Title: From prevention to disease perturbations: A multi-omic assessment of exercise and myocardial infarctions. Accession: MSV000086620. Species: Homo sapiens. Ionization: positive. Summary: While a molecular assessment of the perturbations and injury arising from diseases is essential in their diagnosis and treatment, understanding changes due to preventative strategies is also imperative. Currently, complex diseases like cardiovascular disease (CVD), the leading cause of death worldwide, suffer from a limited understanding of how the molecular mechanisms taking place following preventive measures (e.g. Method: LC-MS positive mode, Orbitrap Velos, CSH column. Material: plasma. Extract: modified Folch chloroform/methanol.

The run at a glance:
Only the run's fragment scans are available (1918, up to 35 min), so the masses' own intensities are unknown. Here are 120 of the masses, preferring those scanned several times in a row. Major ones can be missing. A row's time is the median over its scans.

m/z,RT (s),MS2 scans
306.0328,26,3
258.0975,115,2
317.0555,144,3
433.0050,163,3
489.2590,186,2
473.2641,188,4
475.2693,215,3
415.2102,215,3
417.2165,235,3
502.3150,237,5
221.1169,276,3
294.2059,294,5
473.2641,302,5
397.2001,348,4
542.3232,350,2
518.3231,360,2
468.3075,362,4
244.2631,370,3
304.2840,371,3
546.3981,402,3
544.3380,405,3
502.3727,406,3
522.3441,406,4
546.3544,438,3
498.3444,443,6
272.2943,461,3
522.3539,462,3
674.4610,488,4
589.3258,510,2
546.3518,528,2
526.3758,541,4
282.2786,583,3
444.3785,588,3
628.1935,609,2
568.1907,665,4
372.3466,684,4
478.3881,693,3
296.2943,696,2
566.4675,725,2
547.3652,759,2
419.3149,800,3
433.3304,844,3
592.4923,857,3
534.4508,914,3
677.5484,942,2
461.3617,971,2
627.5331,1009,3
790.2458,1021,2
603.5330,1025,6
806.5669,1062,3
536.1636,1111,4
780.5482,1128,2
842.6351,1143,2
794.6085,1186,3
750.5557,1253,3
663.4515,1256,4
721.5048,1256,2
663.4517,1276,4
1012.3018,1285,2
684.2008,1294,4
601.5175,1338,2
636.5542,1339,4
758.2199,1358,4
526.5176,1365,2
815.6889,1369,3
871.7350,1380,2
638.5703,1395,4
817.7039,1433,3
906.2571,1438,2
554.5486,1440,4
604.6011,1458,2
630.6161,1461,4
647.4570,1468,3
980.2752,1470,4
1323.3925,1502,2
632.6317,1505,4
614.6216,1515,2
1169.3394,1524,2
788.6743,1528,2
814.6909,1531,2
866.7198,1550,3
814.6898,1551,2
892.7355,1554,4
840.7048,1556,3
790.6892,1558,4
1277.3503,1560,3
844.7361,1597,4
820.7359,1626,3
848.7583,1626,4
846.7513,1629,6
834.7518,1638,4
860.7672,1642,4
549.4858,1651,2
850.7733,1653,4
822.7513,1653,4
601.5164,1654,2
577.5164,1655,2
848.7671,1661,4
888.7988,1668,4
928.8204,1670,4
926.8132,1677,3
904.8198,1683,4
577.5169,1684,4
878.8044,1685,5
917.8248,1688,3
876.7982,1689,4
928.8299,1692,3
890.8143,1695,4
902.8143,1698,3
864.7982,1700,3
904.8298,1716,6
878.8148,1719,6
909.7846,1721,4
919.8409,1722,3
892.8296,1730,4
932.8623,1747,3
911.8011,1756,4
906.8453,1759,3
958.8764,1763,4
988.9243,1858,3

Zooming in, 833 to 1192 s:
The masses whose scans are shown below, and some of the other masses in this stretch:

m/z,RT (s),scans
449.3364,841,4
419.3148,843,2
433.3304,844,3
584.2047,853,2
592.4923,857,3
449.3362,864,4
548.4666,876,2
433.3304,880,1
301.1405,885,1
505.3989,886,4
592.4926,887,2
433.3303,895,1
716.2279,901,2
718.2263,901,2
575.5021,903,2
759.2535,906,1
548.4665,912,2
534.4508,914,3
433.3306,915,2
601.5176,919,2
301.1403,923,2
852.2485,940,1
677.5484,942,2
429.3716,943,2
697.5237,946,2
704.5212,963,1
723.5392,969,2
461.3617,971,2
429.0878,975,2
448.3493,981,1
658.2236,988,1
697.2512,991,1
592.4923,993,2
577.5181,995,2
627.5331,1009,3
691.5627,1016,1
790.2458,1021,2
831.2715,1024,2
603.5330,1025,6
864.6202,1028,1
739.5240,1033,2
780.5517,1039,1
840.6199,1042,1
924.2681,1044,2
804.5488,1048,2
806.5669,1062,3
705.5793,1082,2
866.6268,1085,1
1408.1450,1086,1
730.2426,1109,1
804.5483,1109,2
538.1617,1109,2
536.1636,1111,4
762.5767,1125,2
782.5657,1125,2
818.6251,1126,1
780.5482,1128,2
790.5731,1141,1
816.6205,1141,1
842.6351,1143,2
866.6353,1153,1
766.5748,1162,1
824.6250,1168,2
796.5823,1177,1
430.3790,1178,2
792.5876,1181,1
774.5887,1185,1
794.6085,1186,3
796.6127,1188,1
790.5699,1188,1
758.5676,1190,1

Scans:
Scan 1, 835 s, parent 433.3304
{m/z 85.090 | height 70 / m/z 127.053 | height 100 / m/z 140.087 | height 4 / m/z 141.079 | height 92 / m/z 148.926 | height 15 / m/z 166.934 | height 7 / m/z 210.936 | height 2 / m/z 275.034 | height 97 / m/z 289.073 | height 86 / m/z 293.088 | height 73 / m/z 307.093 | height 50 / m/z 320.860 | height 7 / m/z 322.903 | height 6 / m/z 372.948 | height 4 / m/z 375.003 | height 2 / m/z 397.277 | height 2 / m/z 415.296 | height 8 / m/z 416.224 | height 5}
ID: Tentative composition C27H45O4+. A better scan would help confirm this. Much of the strong signal is not assigned to this ion.

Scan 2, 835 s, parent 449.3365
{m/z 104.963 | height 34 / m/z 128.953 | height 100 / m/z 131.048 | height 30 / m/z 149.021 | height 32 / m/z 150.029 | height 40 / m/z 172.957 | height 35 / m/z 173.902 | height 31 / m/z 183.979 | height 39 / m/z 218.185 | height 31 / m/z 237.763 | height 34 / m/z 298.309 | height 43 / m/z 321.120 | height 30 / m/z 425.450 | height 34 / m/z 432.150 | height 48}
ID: Tentative composition C26H45N2O4+. A better scan would help confirm this.

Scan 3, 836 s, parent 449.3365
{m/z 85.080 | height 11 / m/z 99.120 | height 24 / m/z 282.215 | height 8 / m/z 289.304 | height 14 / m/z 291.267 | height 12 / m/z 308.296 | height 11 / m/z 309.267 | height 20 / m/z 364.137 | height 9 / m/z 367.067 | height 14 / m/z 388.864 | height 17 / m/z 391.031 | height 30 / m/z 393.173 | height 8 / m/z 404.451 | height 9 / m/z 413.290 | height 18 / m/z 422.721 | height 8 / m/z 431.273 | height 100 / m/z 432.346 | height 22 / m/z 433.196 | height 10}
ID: Tentative composition C26H45N2O4+. A better scan would help confirm this. Much of the strong signal is not assigned to this ion.

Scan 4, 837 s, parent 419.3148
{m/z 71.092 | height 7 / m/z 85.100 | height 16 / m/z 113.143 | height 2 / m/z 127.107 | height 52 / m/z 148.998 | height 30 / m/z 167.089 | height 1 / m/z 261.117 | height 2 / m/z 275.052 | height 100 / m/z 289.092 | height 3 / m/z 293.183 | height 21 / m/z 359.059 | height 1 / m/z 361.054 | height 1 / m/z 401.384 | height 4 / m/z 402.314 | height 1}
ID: The ion is C26H43O4+. A better scan would help confirm this. Much of the strong signal is not assigned to this ion.

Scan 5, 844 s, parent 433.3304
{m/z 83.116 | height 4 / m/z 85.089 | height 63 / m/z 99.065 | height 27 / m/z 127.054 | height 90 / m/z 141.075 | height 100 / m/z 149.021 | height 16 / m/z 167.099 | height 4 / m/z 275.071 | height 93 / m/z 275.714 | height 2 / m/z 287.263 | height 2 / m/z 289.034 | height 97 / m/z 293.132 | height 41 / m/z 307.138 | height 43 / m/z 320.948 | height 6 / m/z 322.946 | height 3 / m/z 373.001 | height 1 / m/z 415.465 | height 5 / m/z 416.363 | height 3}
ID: Tentative composition C27H45O4+. A better scan would help confirm this. Much of the strong signal is not assigned to this ion.

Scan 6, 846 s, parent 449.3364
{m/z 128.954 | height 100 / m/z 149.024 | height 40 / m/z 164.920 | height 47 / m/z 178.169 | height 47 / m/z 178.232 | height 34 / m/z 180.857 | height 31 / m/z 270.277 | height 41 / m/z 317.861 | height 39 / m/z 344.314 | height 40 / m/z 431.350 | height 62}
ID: Tentative composition C26H45N2O4+. A better scan would help confirm this.

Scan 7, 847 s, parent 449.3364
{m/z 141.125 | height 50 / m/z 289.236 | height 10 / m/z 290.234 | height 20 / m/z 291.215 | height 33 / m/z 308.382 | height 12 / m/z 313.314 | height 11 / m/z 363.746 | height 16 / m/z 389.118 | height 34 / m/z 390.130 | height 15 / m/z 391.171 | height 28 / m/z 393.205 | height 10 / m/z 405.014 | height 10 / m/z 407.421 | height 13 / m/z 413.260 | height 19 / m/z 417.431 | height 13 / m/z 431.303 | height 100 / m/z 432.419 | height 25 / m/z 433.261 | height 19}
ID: Tentative composition C26H45N2O4+. Much of the strong signal is not assigned to this ion.

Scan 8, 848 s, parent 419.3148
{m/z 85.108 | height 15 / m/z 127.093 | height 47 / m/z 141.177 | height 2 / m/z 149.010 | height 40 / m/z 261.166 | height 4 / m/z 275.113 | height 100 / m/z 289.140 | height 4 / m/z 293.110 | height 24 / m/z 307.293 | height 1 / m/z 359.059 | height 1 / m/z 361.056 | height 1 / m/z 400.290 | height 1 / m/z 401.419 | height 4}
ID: Tentative composition C26H43O4+. A better scan would help confirm this. Much of the strong signal is not assigned to this ion.

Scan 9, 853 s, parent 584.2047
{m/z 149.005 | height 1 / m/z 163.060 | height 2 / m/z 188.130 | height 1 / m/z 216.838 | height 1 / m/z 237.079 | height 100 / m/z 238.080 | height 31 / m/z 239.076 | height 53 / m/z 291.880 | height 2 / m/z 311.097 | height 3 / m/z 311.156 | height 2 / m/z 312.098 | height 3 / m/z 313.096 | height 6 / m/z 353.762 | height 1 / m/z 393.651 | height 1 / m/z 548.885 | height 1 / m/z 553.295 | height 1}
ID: Formula candidates: C29H34N3O8S+, score 0.17. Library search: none.

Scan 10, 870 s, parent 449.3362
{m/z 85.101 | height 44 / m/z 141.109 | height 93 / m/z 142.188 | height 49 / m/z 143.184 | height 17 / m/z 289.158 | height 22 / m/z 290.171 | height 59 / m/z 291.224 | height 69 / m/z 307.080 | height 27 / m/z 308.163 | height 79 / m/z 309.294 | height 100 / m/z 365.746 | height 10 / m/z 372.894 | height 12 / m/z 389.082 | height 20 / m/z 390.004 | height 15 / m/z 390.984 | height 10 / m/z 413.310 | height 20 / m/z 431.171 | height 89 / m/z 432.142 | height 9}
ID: Tentative composition C26H45N2O4+. A better scan would help confirm this. Much of the strong signal is not assigned to this ion.

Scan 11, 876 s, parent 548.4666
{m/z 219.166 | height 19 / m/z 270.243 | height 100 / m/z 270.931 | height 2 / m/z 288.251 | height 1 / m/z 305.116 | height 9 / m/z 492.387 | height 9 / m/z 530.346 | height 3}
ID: Formula candidates: C34H62NO4+, score 0.21. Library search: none.

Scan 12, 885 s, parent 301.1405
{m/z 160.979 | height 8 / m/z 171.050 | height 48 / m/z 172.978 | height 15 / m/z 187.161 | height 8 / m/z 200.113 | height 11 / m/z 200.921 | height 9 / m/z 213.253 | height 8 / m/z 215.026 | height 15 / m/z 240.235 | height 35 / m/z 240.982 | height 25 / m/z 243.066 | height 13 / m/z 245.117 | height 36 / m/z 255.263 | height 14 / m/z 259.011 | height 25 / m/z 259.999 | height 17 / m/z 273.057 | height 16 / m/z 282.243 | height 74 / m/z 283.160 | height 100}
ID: Tentative composition C16H22NaO4+. A better scan would help confirm this.

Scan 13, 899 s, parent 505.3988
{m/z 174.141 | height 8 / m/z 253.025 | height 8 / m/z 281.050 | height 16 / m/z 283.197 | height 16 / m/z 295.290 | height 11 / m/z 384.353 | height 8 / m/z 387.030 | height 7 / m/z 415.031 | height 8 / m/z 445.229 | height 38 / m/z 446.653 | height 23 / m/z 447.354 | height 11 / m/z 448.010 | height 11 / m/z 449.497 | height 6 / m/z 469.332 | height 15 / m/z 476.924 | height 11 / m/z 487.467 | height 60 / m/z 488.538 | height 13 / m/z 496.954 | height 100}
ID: Tentative composition C30H53N2O4+. A better scan would help confirm this. Much of the strong signal is not assigned to this ion.

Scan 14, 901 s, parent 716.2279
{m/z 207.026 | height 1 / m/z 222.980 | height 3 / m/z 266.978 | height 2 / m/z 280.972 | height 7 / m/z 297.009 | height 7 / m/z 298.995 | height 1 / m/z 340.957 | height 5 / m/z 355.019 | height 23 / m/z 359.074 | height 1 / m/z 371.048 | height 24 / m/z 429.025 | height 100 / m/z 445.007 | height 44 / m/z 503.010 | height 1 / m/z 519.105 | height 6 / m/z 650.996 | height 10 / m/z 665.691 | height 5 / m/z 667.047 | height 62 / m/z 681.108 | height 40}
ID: Reads as siloxane background ion. A better scan would help confirm this. Estimated probability 0.93.

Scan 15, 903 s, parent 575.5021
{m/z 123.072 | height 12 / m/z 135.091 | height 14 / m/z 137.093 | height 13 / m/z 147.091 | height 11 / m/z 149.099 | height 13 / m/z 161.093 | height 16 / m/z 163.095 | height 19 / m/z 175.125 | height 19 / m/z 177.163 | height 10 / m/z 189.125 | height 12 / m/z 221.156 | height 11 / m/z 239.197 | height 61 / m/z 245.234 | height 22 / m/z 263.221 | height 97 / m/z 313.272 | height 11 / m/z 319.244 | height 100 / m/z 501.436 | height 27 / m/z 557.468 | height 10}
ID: Tentative composition C37H67O4+. A better scan would help confirm this. Much of the strong signal is not assigned to this ion.

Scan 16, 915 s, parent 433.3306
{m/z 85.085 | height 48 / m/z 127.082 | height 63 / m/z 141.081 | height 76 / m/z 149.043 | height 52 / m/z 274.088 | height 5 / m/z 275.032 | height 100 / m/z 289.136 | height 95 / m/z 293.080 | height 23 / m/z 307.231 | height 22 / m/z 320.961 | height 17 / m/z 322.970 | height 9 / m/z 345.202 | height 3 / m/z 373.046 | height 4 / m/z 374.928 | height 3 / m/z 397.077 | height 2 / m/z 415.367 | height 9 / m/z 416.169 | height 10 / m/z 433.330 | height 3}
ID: Tentative composition C27H45O4+. A better scan would help confirm this. Much of the strong signal is not assigned to this ion.

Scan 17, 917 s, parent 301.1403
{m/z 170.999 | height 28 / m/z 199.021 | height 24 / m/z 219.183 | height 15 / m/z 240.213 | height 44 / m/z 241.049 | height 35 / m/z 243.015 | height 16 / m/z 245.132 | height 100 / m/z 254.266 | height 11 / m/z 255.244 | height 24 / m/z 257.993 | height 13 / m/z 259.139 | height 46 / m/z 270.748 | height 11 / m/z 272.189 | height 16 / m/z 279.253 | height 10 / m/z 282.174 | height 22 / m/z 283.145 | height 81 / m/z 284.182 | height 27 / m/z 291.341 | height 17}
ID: Tentative composition C16H22NaO4+. A better scan would help confirm this.

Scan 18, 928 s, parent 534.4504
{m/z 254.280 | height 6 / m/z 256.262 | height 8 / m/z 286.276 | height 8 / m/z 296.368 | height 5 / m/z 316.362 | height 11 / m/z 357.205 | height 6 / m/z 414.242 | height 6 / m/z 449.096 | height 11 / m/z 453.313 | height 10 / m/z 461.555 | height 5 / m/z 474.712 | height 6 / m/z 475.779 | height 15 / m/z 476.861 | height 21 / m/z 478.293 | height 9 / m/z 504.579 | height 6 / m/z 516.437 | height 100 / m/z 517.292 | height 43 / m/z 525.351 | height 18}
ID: Tentative composition C33H60NO4+.

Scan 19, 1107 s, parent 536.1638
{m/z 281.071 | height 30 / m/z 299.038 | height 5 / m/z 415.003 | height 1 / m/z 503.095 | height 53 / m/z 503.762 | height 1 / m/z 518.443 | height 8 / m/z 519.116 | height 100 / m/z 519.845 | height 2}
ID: Reads as siloxane background ion. A better scan would help confirm this. Estimated probability 0.93.

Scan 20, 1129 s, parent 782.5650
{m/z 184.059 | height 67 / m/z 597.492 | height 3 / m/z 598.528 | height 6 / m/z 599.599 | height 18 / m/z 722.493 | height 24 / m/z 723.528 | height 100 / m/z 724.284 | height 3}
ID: Tentative composition C42H82NNaO8P+. Estimated probability 0.69.
Annotated peaks:
- 723.528: C40H77NaO7P+ (loss of C2H5NO)
- 598.528: C34H74NNaO3P+ (loss of C8H8O5)
- 184.059: C6H11NNaO4+

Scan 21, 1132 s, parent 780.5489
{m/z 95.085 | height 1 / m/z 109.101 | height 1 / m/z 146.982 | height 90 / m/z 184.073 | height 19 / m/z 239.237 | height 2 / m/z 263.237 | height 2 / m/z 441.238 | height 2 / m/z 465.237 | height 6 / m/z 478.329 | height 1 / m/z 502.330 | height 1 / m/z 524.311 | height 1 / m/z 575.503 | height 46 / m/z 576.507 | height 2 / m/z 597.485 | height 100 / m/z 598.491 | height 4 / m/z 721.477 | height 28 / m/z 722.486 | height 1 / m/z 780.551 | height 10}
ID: Ion C42H80NNaO8P+, likely [M+Na]+ of C42H80NO8P; structure open. Estimated probability 0.83.
Annotated peaks:
- 780.551: C42H80NNaO8P+ (precursor)
- 721.477: C39H71NaO8P+ (loss of C3H9N)
- 465.237: C23H39NaO6P+
- 146.982: C2H5NaO4P+

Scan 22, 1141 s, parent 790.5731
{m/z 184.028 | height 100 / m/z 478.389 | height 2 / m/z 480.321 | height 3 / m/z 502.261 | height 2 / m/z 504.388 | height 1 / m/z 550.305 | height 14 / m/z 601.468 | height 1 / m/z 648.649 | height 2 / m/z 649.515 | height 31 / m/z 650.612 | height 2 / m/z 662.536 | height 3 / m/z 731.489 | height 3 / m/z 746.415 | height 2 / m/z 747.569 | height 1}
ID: Tentative composition C46H81NO7P+. A better scan would help confirm this. Estimated probability 0.82.
Annotated peaks:
- 649.515: C36H74O7P+ (loss of C10H7N)
- 550.305: C30H47O7P+•
- 184.028: C8H9O3P+•

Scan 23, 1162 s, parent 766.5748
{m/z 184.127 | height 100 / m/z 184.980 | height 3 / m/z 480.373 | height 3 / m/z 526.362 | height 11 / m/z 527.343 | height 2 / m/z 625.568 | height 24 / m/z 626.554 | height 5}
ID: Tentative composition C44H81NO7P+. A better scan would help confirm this. Much of the strong signal is not assigned to this ion.

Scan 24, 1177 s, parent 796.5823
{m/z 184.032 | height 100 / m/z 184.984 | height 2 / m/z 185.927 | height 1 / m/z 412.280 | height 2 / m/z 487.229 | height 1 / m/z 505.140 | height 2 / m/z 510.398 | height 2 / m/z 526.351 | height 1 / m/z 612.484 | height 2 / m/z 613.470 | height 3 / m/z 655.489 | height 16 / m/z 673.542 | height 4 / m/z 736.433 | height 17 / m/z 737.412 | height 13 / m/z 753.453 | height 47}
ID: Tentative composition C45H83NO8P+. A better scan would help confirm this.

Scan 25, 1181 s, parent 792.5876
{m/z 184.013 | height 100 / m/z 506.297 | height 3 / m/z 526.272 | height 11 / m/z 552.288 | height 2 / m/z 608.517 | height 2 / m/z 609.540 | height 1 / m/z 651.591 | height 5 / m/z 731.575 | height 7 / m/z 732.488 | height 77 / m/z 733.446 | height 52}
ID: Tentative composition C46H83NO7P+. A better scan would help confirm this. Much of the strong signal is not assigned to this ion.

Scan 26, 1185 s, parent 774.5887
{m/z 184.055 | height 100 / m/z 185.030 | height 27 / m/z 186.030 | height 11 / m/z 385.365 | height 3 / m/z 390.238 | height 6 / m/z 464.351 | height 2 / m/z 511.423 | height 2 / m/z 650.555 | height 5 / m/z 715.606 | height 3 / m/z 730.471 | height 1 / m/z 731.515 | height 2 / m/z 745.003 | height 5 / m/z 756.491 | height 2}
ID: Tentative composition C46H80NO8+. A better scan would help confirm this. Much of the strong signal is not assigned to this ion.

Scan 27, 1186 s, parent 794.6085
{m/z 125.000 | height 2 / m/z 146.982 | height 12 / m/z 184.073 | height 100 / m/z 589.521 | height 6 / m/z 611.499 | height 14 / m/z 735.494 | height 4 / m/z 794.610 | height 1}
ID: Ion C46H85NO7P+, likely [M+H]+ of C46H84NO7P; structure open. Estimated probability 0.82.
Annotated peaks:
- 794.610: C46H85NO7P+ (precursor)
- 611.499: C33H72O7P+ (loss of C13H13N)
- 589.521: C38H69O4+
- 184.073: C5H15NO4P+

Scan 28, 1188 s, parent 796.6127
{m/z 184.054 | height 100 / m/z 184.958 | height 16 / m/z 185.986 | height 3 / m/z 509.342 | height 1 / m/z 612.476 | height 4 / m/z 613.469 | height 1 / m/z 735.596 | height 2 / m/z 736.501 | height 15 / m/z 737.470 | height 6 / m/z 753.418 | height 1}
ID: Tentative composition C46H85NO7P+. The selected precursor is its M+2 isotope peak.

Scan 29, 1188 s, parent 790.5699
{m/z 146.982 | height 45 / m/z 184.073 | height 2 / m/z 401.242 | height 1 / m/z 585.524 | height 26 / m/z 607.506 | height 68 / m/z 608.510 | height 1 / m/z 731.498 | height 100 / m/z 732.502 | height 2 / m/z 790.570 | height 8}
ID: Ion C44H82NNaO7P+, likely [M+Na]+ of C44H82NO7P; structure open. Estimated probability 0.75.
Annotated peaks:
- 790.570: C44H82NNaO7P+ (precursor)
- 731.498: C41H73NaO7P+ (loss of C3H9N)
- 146.982: C2H5NaO4P+

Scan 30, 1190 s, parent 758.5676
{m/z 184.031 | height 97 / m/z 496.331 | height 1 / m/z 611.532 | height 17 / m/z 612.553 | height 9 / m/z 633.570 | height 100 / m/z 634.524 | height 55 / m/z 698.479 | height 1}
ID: Ion C42H81NO8P+, likely [M+H]+ of C42H80NO8P; structure open. Estimated probability 0.70. Class: Glycerophospholipids.
Annotated peaks:
- 612.553: C37H74NO5+ (loss of C5H7O3P)

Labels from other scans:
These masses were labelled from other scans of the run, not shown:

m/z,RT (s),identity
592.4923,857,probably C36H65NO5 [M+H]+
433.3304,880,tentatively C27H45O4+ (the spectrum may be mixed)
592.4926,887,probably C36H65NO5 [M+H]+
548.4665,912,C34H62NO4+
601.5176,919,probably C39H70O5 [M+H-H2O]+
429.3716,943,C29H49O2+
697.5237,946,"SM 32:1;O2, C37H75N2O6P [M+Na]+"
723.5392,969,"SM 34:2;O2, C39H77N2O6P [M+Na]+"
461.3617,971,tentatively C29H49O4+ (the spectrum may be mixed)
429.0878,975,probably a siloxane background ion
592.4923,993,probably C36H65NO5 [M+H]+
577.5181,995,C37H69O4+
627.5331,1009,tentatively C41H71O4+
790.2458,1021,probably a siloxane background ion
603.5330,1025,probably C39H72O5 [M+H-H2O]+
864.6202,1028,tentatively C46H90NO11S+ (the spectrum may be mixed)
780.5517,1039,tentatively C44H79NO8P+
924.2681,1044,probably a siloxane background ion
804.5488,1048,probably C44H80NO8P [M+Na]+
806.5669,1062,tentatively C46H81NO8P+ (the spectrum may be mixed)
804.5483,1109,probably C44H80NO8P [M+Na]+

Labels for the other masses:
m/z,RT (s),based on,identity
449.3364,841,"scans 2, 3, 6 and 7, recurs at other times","tentatively C26H45N2O4+ (perhaps background, or a peak's tail)"
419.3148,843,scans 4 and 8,probably C26H43O4+ (the spectrum may be mixed)
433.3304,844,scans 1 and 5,tentatively C27H45O4+ (the spectrum may be mixed)
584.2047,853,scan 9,not assigned
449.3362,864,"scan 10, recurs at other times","tentatively C26H45N2O4+ (the spectrum may be mixed) (perhaps background, or a peak's tail)"
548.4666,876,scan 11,not assigned
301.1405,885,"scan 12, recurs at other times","tentatively C16H22NaO4+ (perhaps background, or a peak's tail)"
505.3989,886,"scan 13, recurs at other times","tentatively C30H53N2O4+ (the spectrum may be mixed) (perhaps background, or a peak's tail)"
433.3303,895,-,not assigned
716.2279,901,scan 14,probably a siloxane background ion
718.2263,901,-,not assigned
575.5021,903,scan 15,tentatively C37H67O4+ (the spectrum may be mixed)
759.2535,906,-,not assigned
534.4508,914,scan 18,tentatively C33H60NO4+
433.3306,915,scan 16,tentatively C27H45O4+ (the spectrum may be mixed)
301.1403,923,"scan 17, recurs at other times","tentatively C16H22NaO4+ (perhaps background, or a peak's tail)"
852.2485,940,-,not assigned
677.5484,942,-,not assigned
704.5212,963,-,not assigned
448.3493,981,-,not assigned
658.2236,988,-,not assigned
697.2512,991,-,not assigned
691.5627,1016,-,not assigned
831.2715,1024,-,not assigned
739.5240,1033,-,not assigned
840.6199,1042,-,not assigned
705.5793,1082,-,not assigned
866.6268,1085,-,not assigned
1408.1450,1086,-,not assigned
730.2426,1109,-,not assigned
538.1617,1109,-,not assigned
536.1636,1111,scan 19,probably a siloxane background ion
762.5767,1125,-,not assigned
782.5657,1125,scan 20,tentatively C42H82NNaO8P+
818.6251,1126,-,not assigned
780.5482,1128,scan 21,probably C42H80NO8P [M+Na]+
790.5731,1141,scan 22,tentatively C46H81NO7P+
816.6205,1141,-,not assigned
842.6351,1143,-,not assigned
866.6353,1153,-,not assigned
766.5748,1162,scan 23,tentatively C44H81NO7P+ (the spectrum may be mixed)
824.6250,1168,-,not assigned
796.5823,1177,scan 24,tentatively C45H83NO8P+
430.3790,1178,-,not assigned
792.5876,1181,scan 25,tentatively C46H83NO7P+ (the spectrum may be mixed)
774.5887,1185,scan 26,tentatively C46H80NO8+ (the spectrum may be mixed)
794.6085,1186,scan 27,probably C46H84NO7P [M+H]+
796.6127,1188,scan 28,perhaps an isotope peak of C46H85NO7P+
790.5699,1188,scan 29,probably C44H82NO7P [M+Na]+
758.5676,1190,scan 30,probably C42H80NO8P [M+H]+